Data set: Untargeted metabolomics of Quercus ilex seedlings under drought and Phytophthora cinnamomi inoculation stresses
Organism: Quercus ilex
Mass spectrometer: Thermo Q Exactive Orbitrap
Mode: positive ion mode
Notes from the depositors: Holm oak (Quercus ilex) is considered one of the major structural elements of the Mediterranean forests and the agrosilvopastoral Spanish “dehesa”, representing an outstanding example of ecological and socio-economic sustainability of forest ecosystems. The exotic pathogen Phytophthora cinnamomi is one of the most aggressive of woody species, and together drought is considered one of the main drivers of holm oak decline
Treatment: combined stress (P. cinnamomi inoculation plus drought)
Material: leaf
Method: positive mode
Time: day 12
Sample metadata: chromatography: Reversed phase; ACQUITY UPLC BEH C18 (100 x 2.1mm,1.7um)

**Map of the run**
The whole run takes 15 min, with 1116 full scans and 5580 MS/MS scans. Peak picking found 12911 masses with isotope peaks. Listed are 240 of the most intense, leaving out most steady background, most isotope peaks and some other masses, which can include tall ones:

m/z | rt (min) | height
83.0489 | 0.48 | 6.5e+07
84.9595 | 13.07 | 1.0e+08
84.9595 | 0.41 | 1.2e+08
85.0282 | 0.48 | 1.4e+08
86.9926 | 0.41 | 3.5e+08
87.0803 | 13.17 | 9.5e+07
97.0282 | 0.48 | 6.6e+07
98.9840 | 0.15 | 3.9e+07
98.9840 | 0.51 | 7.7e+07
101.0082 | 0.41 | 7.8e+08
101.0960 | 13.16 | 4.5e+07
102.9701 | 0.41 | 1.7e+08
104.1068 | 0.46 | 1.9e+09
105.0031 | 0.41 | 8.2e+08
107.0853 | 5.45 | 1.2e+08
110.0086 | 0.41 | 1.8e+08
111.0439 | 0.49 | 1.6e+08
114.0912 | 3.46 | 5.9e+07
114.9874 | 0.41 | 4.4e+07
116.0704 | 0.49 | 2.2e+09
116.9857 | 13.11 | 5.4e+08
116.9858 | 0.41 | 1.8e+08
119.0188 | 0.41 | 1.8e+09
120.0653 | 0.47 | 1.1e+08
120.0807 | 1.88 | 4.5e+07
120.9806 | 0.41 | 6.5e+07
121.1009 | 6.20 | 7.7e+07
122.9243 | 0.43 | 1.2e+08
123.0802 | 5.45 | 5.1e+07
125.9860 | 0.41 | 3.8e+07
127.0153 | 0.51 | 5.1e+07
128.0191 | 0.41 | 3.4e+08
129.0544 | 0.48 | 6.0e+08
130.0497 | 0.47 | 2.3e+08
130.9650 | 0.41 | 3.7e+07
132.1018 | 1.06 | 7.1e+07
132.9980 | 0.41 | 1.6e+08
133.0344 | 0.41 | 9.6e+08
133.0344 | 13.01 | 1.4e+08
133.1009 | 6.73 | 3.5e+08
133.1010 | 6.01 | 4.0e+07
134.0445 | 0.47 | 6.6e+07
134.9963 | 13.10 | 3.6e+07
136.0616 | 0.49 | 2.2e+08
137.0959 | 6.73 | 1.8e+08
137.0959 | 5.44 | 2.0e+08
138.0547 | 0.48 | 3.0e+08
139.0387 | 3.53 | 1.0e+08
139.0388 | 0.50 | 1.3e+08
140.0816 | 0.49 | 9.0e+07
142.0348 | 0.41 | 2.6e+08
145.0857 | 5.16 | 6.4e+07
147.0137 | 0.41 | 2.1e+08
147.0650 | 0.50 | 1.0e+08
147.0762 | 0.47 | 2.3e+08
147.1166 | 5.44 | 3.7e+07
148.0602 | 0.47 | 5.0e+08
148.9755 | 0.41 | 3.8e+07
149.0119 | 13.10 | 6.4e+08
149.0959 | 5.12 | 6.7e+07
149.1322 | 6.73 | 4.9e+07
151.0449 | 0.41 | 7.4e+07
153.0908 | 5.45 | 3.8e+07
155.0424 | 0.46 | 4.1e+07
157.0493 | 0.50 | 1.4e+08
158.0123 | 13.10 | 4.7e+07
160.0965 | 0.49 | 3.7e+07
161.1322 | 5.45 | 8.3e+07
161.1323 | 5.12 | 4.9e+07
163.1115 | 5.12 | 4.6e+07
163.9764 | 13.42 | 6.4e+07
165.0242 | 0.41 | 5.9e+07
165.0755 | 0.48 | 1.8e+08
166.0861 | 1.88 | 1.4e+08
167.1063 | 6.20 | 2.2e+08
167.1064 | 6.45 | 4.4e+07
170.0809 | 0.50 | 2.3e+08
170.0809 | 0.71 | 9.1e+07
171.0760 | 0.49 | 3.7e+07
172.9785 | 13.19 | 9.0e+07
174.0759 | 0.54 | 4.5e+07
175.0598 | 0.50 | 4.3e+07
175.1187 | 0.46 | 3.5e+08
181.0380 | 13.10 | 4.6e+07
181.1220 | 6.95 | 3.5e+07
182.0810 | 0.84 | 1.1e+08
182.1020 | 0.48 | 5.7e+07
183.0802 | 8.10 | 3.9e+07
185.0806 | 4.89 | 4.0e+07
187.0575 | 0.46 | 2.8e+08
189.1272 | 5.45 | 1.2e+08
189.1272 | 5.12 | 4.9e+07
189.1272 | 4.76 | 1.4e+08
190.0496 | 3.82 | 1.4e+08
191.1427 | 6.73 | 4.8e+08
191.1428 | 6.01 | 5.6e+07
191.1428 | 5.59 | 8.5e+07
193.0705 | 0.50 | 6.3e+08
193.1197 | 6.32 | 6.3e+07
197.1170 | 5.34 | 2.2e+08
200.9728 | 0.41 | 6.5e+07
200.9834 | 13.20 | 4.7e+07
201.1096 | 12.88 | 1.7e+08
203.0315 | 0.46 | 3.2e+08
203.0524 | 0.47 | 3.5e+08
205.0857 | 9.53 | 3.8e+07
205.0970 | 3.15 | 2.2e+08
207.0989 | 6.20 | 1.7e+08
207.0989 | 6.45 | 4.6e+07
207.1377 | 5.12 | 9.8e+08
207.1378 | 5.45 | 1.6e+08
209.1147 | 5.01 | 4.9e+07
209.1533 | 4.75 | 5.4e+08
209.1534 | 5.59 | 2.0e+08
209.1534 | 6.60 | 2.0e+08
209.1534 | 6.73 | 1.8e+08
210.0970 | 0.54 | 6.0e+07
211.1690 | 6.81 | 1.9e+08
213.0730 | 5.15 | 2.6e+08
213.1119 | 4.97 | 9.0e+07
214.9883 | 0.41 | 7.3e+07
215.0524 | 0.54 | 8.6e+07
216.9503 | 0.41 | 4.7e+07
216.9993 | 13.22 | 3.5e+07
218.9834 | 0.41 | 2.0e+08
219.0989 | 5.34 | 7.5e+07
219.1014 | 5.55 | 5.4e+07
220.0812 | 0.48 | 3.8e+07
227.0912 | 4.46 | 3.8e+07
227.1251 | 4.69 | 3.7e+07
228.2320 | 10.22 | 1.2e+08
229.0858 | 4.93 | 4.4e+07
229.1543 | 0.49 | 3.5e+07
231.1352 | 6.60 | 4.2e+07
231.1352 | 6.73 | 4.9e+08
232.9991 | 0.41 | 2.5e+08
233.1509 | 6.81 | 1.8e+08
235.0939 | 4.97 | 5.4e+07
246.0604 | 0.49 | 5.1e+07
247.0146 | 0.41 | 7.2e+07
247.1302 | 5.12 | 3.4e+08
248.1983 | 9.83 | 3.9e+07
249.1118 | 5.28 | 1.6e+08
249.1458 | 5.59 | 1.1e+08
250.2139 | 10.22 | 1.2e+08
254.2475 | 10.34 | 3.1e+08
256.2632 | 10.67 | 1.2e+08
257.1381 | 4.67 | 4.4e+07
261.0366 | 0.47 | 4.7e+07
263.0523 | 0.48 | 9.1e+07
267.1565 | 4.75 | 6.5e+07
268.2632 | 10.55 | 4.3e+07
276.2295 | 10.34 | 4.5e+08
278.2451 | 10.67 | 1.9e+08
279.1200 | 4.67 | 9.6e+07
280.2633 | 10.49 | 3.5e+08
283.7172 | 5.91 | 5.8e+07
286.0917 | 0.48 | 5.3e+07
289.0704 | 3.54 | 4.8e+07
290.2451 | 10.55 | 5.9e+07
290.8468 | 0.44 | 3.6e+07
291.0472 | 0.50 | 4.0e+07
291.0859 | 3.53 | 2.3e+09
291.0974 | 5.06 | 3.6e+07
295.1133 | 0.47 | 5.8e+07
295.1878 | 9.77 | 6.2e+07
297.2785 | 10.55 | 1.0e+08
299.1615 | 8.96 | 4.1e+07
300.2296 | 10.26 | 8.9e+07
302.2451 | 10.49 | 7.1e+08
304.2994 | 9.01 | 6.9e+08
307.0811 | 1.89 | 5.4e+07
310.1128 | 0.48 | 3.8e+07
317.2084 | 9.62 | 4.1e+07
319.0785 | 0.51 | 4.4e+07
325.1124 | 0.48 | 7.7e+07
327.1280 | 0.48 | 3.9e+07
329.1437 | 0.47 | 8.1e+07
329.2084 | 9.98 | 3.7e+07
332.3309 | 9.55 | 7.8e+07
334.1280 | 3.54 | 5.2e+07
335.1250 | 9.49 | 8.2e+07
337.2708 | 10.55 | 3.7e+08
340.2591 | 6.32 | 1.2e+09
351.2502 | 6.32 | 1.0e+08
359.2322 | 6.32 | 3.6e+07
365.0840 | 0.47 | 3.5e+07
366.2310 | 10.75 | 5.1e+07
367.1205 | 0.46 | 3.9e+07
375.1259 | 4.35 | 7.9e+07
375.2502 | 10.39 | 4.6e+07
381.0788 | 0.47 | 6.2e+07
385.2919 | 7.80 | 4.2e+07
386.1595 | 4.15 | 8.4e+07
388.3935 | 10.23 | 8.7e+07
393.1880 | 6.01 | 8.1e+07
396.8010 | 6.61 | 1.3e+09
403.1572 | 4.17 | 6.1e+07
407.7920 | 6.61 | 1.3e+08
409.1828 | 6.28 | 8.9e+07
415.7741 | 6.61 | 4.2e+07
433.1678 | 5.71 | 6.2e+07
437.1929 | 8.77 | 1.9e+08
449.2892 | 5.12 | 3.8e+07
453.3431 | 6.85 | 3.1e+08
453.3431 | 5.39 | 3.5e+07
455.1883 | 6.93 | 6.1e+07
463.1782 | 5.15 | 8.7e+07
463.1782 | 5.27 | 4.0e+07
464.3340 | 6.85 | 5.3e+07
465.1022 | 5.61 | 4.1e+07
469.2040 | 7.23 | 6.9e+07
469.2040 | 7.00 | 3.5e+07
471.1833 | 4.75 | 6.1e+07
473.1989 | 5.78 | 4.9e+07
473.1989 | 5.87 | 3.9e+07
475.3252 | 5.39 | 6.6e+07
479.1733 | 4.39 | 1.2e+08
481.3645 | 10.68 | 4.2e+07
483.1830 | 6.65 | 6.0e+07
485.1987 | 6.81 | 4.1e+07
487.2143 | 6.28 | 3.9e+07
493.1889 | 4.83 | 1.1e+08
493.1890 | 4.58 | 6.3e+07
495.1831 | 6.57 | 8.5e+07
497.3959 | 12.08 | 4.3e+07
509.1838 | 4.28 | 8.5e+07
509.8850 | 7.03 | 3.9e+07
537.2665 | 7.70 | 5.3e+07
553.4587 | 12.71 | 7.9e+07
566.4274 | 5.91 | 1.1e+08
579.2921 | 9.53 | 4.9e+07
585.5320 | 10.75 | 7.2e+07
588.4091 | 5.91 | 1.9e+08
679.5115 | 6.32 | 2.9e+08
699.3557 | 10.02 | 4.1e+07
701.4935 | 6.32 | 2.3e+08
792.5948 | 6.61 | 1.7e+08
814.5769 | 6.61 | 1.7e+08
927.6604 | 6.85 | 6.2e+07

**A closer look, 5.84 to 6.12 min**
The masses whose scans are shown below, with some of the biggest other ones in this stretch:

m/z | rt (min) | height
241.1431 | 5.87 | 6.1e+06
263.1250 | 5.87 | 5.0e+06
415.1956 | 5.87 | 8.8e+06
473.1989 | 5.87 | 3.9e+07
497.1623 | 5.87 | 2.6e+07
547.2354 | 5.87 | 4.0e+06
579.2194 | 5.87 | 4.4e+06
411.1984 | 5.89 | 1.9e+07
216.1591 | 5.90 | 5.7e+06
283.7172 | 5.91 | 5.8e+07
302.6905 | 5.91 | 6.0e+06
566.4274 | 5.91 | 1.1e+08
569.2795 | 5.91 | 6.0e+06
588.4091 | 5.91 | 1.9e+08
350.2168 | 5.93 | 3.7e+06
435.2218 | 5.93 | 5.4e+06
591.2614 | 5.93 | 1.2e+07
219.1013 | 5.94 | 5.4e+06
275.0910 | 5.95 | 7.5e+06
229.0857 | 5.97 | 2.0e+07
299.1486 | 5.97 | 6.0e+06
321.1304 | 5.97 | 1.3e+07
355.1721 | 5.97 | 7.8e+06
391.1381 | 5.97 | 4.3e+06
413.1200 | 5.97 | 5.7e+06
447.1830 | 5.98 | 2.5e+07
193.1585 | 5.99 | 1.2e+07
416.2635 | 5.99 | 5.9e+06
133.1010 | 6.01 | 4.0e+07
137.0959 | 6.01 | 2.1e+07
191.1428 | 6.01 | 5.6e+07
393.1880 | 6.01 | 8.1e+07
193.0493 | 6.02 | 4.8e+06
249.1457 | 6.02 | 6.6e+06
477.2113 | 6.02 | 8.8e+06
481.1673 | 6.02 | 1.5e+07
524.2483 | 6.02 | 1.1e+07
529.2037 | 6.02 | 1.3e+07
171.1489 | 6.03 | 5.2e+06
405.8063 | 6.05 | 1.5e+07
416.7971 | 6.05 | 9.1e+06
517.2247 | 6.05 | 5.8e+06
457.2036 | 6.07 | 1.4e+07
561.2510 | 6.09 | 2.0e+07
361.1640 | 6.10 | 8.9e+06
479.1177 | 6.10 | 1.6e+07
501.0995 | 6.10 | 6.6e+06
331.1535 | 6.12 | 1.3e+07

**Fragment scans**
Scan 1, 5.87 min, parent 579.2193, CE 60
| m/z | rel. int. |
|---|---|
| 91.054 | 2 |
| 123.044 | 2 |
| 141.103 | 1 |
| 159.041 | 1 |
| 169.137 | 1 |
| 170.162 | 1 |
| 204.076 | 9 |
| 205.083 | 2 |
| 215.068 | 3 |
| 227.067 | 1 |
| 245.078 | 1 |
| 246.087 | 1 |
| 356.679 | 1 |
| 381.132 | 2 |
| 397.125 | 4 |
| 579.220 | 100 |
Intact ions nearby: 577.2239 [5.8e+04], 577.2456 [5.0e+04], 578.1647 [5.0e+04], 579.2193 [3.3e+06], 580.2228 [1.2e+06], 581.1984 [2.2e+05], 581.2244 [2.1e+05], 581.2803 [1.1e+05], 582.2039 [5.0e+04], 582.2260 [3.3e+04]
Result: Ion formula probably C30H36NaO10+. Estimated probability 0.62.
Chance of each structure for C30H36O10 [M+Na]+: COC1=CC2(C=CC1=O)C(CO)C(c1ccc(O)c(OC)c1)OC2C(CO)Oc1ccc(CCCO)cc1OC: 0.20; none of these: 0.80

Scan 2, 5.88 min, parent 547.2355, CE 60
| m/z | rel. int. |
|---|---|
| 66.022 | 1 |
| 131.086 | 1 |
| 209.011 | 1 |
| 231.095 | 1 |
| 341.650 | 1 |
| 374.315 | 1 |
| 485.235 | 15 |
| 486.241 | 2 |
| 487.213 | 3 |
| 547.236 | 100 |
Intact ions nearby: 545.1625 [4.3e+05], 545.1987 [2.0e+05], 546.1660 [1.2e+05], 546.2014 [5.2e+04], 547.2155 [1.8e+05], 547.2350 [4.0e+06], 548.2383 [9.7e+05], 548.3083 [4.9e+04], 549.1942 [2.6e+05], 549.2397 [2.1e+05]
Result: C23H40NaO13+; most likely C23H40O13 as [M+Na]+. No structure assigned. Another ion of the same compound would help confirm this. Estimated probability 0.78.

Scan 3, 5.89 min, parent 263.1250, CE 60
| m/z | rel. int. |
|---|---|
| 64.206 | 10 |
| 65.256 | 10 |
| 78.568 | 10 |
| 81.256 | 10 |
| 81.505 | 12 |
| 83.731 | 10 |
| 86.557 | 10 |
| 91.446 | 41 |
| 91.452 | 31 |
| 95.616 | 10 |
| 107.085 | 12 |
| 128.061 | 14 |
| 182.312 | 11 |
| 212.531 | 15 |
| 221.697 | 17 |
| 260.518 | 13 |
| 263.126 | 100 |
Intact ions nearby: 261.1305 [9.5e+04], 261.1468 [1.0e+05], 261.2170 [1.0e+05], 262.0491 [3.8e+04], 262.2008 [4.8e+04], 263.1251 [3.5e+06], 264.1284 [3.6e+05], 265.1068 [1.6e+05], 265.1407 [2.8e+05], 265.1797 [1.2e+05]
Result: Composition C13H20NaO4+; not identified further. Another ion of the same compound would help confirm this. Some main peaks are unassigned, so the spectrum may be mixed.

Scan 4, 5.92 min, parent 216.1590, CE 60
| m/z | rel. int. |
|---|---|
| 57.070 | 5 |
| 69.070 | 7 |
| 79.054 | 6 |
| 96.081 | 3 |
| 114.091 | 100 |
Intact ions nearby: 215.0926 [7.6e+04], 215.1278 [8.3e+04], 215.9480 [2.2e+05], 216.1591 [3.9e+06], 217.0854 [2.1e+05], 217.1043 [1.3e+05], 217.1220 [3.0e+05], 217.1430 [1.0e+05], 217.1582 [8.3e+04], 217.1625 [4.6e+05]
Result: [M+H]+ of C11H21NO3; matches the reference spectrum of CCCCC(=O)NCCCCCC(=O)O.

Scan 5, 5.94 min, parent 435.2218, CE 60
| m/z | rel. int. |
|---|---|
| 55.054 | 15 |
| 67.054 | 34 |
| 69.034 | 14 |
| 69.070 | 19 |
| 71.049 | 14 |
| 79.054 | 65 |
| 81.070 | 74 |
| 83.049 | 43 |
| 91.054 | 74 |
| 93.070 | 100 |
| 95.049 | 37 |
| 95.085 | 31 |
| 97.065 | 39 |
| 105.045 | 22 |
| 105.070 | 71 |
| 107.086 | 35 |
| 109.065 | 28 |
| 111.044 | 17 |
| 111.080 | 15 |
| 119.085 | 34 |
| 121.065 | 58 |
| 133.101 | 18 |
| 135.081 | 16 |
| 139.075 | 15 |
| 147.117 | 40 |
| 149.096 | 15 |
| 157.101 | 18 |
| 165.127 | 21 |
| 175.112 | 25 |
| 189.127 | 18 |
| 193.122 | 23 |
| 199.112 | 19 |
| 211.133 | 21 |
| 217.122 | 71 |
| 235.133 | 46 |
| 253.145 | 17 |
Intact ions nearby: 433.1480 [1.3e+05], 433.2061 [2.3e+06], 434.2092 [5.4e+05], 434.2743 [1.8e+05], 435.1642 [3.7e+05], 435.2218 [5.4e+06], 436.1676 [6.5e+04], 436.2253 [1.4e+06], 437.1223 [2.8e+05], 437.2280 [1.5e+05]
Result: C20H35O10+; most likely C20H34O10 as [M+H]+. No structure assigned. Estimated probability 0.83.

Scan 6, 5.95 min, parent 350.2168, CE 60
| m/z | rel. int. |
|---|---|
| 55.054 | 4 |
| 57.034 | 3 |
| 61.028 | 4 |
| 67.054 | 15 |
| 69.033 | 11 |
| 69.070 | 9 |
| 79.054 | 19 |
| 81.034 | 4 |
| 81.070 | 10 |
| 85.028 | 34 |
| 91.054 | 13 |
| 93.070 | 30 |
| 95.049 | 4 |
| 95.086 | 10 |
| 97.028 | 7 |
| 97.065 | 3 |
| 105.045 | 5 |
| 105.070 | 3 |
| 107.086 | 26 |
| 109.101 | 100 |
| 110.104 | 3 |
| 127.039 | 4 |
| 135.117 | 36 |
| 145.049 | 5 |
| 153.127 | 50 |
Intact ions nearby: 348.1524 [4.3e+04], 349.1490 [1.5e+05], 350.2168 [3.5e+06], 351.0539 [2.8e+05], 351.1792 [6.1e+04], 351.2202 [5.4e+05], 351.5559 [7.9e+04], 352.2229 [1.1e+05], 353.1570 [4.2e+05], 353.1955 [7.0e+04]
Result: C16H32NO7+; most likely C16H28O7 as [M+NH4]+. No structure assigned. Estimated probability 0.97. Likely class: Prenol lipids.

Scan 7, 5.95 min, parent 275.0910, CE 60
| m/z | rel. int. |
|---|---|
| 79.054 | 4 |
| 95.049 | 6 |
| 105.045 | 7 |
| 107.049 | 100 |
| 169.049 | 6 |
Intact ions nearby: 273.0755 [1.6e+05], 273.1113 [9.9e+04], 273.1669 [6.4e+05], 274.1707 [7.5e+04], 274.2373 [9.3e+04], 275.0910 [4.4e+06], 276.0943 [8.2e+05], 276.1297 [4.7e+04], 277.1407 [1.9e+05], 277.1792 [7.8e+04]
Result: Level 2: phloretin | C15H14O5 | [M+H]+ | O=C(CCc1ccc(O)cc1)c1c(O)cc(O)cc1O. Belongs to Phenylpropanoids and polyketides > Linear 1,3-diarylpropanoids.

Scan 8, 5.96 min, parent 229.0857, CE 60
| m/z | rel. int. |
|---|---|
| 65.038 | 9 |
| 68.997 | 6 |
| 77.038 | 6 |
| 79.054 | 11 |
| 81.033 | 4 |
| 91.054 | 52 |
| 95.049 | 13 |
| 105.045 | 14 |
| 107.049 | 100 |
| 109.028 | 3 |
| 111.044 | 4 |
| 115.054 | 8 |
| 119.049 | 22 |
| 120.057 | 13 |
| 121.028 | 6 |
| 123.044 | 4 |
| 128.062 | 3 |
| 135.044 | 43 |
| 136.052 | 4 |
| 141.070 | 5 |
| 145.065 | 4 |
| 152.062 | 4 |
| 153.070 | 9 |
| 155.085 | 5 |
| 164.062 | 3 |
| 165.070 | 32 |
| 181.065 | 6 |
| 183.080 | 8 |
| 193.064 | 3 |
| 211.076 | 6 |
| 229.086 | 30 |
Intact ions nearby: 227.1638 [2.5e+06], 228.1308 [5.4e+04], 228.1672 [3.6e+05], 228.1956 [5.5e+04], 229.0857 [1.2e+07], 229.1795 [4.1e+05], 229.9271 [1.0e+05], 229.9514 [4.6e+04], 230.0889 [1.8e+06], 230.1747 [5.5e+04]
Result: Composition C14H13O3+; not identified further. Estimated probability 1.00. Likely class: Stilbenes.

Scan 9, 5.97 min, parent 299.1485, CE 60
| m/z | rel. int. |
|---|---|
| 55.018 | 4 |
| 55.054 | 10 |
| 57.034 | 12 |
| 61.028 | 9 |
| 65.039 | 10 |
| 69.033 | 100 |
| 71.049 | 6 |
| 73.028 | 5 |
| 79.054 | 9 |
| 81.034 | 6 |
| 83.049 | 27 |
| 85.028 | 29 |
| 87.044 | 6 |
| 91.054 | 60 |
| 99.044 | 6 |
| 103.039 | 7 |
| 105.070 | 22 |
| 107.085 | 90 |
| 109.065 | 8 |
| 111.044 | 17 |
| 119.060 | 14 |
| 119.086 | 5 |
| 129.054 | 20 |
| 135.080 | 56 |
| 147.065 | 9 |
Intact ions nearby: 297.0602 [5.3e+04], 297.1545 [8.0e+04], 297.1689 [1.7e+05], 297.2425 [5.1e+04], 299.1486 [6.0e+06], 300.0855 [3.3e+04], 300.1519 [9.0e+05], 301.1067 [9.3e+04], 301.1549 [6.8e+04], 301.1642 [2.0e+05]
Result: C15H23O6+; most likely C15H22O6 as [M+H]+. No structure assigned. Estimated probability 0.86.

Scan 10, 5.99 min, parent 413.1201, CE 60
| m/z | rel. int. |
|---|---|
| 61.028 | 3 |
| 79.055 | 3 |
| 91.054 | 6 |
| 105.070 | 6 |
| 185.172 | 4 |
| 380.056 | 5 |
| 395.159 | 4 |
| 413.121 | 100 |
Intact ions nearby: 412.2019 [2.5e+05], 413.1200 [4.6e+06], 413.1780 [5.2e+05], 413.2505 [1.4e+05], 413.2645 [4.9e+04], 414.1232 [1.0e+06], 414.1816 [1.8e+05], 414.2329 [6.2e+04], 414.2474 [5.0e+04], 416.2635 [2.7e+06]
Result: Ion formula probably C20H22NaO8+. This scan alone may not settle the call. Estimated probability 0.88.

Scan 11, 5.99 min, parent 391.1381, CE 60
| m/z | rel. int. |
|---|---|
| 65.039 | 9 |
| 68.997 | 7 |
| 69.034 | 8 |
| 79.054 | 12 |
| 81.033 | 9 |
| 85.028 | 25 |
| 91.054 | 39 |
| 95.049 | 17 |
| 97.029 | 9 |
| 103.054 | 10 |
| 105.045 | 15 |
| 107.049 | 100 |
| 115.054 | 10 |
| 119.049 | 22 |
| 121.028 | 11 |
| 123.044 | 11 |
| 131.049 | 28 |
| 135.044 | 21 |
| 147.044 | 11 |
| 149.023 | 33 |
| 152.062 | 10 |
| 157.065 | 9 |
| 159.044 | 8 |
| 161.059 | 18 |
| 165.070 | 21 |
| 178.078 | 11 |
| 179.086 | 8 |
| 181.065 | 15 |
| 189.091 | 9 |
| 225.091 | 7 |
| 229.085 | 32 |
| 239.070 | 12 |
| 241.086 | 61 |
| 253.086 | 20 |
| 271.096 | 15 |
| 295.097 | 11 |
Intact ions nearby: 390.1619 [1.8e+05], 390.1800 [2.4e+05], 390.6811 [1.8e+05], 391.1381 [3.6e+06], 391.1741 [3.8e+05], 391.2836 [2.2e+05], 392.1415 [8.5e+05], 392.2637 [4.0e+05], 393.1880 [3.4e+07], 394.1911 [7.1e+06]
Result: Piceid, OCC1OC(Oc2cc(O)cc(C=Cc3ccc(O)cc3)c2)C(O)C(O)C1O or a close isomer (C20H22O8, [M+H]+). Estimated probability 0.92. Likely class: Stilbenes.
Chance of each structure for C20H22O8 [M+H]+: Piceid, OCC1OC(Oc2cc(O)cc(C=Cc3ccc(O)cc3)c2)C(O)C(O)C1O: 0.18; Oc1ccc(C=Cc2cc(O)cc(OCC3OC(O)C(O)C(O)C3O)c2)cc1: 0.03; none of these: 0.79

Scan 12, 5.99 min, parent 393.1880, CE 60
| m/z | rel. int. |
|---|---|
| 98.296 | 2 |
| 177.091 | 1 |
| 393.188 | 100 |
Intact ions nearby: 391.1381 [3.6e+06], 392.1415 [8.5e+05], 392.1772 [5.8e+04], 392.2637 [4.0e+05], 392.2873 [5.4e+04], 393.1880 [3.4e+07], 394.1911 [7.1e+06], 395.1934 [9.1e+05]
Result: Composition C19H30NaO7+; not identified further. Another ion of the same compound would help confirm this.

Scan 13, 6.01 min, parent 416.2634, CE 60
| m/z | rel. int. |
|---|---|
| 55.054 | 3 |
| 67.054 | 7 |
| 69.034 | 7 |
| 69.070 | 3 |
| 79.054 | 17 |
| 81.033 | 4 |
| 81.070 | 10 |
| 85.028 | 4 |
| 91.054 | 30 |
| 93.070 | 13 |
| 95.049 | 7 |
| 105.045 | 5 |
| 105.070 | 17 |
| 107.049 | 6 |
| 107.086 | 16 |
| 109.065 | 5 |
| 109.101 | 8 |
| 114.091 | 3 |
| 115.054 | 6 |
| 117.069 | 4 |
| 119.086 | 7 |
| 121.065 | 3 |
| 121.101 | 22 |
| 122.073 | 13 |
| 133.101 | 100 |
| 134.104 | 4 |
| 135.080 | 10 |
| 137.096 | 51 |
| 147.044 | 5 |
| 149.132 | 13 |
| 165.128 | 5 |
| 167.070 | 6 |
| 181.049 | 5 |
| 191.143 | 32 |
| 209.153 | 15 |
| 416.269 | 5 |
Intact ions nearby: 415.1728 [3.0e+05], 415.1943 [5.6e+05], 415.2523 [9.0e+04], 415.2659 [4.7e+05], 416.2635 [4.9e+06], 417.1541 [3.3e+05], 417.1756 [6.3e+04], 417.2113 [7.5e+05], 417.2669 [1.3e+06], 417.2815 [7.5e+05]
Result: C21H38NO7+; most likely C21H34O7 as [M+NH4]+. No structure assigned. Estimated probability 0.91.

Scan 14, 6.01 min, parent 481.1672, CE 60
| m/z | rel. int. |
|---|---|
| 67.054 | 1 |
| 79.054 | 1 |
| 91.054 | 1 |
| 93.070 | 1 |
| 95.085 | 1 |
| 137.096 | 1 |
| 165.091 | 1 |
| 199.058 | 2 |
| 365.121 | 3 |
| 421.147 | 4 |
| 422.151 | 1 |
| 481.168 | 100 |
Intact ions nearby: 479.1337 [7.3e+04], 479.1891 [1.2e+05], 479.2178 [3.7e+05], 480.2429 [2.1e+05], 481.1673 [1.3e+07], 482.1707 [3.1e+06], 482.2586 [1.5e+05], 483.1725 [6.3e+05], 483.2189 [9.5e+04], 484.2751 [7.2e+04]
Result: C21H30NaO11+; most likely C21H30O11 as [M+Na]+. No structure assigned. Estimated probability 0.96.
Chance of each structure for C21H30O11 [M+Na]+: COC(=O)CC(C)(O)CC(=O)OCC1OC(OCCc2ccc(O)cc2)C(O)C(O)C1O (in silico): 0.14; CC(=O)OCC(OC(C)=O)C1OC(OC(C)=O)C(OC(C)=O)C2OC3(CCCCC3)OC12: 0.04; COC1CC(=O)OC(C=CC(CC(OC(C)=O)C(C)OC(C)=O)OC(C)=O)C1OC(C)=O: 0.04; none of these: 0.78

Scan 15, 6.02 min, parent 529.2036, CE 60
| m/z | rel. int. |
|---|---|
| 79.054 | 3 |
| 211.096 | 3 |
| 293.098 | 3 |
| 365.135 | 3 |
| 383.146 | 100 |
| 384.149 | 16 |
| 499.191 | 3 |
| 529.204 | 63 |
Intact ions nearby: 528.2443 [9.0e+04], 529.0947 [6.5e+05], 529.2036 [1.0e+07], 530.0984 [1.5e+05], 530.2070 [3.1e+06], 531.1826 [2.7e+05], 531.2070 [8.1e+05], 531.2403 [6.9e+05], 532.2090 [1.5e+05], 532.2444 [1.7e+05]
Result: Neutral losses: C6H10O4 to 383.146. Likely Icariside E4, COc1cc(C2Oc3c(OC)cc(CCCO)cc3C2CO)ccc1OC1OC(C)C(O)C(O)C1O or a close isomer (C26H34O10, [M+Na]+). Estimated probability 0.72.

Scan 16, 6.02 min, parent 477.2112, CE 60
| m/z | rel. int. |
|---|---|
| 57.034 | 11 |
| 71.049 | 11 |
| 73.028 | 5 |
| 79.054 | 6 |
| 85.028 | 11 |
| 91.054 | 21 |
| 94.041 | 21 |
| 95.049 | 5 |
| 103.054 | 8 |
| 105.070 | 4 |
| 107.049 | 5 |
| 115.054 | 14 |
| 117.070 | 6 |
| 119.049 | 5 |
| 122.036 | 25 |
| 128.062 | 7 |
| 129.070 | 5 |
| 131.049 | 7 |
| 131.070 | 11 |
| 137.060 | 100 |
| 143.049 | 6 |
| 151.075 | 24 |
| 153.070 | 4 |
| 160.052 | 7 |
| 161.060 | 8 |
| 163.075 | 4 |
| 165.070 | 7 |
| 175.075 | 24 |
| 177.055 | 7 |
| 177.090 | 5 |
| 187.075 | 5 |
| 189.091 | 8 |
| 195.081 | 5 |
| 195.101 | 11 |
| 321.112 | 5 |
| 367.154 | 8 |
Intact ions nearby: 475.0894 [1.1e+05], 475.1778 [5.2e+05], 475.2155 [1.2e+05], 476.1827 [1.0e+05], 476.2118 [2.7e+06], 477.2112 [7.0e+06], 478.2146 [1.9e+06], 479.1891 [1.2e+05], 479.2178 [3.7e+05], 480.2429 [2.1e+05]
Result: C25H33O9+; most likely C25H32O9 as [M+H]+. No structure assigned. Estimated probability 0.89.

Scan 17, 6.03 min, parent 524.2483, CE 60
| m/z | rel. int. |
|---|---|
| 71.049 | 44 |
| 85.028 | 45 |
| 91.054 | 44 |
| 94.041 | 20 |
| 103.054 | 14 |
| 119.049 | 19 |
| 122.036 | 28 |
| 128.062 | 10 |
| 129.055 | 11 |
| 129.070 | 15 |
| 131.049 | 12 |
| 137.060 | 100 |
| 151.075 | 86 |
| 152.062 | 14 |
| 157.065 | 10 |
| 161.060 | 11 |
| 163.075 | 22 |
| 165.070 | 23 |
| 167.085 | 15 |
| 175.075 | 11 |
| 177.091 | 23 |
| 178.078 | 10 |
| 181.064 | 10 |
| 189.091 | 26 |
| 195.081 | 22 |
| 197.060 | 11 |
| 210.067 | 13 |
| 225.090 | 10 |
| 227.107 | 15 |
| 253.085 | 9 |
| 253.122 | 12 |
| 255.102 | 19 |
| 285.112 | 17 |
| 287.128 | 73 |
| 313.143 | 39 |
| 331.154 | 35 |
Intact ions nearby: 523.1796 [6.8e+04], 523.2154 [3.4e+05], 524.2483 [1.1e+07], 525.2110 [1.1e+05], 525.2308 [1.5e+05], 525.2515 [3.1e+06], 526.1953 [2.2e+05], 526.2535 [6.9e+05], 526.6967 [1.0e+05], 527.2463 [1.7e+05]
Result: Comes out with scan 15, and together they fit one molecule, C26H34O10, as [M+Na]+ there and [M+NH4]+ here. Formula C26H34O10, ion [M+NH4]+. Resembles Icariside E4 (COc1cc(C2Oc3c(OC)cc(CCCO)cc3C2CO)ccc1OC1OC(C)C(O)C(O)C1O) but not peak for peak; possibly an isomer. Belongs to Phenylpropanoids and polyketides > 2-arylbenzofuran flavonoids.

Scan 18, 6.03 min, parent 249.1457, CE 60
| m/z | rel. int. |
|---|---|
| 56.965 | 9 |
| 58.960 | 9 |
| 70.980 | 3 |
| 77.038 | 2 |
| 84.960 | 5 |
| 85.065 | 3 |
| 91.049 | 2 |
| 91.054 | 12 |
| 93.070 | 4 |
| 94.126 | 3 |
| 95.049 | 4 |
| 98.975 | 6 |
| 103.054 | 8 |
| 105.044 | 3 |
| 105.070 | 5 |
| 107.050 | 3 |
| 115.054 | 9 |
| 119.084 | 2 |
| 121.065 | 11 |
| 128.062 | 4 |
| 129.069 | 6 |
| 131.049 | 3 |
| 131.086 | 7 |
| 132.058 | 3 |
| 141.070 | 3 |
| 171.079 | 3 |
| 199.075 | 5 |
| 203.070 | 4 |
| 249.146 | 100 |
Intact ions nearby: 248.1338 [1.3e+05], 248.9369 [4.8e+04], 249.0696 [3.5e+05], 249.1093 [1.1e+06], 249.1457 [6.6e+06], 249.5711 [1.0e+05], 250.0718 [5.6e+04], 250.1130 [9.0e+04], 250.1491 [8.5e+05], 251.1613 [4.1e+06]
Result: C13H22NaO3+; most likely C13H22O3 as [M+Na]+. No structure assigned. Another ion of the same compound would help confirm this. Estimated probability 0.87.

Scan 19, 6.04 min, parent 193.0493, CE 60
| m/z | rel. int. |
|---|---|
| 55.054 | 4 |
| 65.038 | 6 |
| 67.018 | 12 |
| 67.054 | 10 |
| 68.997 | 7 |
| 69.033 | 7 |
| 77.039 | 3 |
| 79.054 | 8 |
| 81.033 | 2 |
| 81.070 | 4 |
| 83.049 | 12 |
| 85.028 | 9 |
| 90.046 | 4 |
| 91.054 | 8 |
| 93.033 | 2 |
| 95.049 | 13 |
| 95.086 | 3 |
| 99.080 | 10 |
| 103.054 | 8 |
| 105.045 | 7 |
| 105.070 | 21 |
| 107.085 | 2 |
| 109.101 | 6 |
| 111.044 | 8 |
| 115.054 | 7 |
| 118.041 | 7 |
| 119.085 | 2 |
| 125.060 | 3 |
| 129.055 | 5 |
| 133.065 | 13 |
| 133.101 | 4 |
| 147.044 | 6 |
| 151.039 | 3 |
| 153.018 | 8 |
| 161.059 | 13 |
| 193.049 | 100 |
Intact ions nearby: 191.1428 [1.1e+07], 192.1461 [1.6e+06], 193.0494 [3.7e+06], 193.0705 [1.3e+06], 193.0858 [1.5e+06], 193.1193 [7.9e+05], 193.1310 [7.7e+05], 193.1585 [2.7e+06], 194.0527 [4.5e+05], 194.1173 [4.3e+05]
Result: C10H9O4+; most likely C10H8O4 as [M+H]+. No structure assigned. Estimated probability 0.95.
Chance of each structure for C10H8O4 [M+H]+: Noreugenin, Cc1cc(=O)c2c(O)cc(O)cc2o1: 0.34; none of these: 0.66

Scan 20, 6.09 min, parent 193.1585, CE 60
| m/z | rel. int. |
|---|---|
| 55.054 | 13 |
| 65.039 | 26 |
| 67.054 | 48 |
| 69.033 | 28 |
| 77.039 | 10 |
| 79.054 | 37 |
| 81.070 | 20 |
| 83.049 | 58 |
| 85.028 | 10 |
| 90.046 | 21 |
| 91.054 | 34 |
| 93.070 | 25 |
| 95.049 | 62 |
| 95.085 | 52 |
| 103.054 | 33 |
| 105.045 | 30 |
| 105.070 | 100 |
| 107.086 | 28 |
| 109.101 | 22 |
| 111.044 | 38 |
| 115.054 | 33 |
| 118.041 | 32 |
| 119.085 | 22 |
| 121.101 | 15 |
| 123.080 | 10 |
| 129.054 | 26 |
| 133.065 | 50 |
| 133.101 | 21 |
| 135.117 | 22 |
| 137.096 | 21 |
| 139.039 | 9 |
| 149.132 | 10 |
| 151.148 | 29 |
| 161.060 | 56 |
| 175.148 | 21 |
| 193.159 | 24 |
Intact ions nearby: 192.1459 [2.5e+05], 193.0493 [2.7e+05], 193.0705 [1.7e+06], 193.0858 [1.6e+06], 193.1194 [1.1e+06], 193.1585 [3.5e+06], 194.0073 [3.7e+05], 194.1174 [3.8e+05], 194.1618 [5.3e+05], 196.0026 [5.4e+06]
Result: C13H21O+; most likely C13H20O as [M+H]+. No structure assigned. Estimated probability 0.90.
Chance of each structure for C13H20O [M+H]+: Ionone, CC(=O)C=CC1C(C)=CCCC1(C)C: 0.08; pseudoionone, CC(=O)C=CC=C(C)CCC=C(C)C: 0.08; none of these: 0.84

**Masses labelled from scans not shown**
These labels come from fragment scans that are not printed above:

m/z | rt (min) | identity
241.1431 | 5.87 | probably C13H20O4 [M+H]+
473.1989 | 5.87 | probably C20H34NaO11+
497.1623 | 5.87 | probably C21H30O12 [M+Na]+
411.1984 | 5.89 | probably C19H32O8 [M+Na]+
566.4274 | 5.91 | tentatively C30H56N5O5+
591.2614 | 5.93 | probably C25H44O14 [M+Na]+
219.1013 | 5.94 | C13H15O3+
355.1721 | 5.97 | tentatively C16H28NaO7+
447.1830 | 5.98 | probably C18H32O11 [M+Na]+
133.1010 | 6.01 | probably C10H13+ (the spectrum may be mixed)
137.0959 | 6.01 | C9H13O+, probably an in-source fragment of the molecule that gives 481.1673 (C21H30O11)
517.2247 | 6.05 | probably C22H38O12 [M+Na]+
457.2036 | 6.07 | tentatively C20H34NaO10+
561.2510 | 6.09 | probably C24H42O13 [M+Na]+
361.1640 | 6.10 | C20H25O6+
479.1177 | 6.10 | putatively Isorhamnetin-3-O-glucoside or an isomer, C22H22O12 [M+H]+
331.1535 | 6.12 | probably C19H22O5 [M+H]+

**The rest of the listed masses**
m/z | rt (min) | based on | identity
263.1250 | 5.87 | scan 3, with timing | probably [M+Na]+ of the molecule that gives 241.1431 (C13H20O4)
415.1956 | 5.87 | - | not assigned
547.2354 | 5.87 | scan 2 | probably C23H40O13 [M+Na]+
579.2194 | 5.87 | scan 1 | tentatively C30H36NaO10+
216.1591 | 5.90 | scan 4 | putatively CCCCC(=O)NCCCCCC(=O)O, C11H21NO3 [M+H]+
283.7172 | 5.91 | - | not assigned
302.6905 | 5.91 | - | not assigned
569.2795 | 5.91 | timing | probably [M+H]+ of the molecule that gives 591.2614 (C25H44O14)
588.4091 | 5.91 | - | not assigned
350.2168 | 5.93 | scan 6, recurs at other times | probably C16H28O7 [M+NH4]+ (perhaps background, or a peak's tail)
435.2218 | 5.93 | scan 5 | probably C20H34O10 [M+H]+
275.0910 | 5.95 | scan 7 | putatively phloretin, C15H14O5 [M+H]+
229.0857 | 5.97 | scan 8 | C14H13O3+
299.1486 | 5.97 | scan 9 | probably C15H22O6 [M+H]+
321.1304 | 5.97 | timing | probably [M+Na]+ of the molecule that gives 299.1486 (C15H22O6)
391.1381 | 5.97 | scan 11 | Piceid or an isomer, C20H22O8 [M+H]+
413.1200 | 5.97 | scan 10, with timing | probably [M+Na]+ of the molecule that gives 391.1381 (Piceid or an isomer)
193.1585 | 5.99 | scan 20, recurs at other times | probably C13H20O [M+H]+ (perhaps background, or a peak's tail)
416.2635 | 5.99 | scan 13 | probably C21H34O7 [M+NH4]+
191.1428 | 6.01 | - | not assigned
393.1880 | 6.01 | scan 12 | probably C19H30NaO7+
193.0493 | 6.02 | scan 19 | probably C10H8O4 [M+H]+
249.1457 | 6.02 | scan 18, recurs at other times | probably C13H22O3 [M+Na]+ (perhaps background, or a peak's tail)
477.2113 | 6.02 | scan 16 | probably C25H32O9 [M+H]+
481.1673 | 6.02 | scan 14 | probably C21H30O11 [M+Na]+
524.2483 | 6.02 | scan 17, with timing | probably [M+NH4]+ of the molecule that gives 529.2037 (likely Icariside E4 or an isomer)
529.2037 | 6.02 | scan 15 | likely Icariside E4 or an isomer, C26H34O10 [M+Na]+
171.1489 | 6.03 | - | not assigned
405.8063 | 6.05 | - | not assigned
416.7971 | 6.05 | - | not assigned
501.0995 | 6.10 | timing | probably [M+Na]+ of the molecule that gives 479.1177 (putatively Isorhamnetin-3-O-glucoside or an isomer)

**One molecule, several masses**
- At 5.87 min, 2 masses probably come from one molecule, C13H20O4: 241.1431 [M+H]+ and 263.1250 [M+Na]+.
- At 5.93 min, 2 masses probably come from one molecule, C25H44O14: 591.2614 [M+Na]+ and 569.2795 [M+H]+.
- At 5.97 min, 2 masses probably come from one molecule, Piceid or an isomer (C20H22O8): 391.1381 [M+H]+ and 413.1200 [M+Na]+.
- At 5.97 min, 2 masses probably come from one molecule, C15H22O6: 299.1486 [M+H]+ and 321.1304 [M+Na]+.
- At 6.02 min, 2 masses probably come from one molecule, likely Icariside E4 or an isomer (C26H34O10): 529.2037 [M+Na]+ and 524.2483 [M+NH4]+.
- At 6.02 min, 2 masses probably come from one molecule, C21H30O11: 481.1673 [M+Na]+ and 137.0959 fragment.
- At 6.10 min, 2 masses probably come from one molecule, putatively Isorhamnetin-3-O-glucoside or an isomer (C22H22O12): 479.1177 [M+H]+ and 501.0995 [M+Na]+.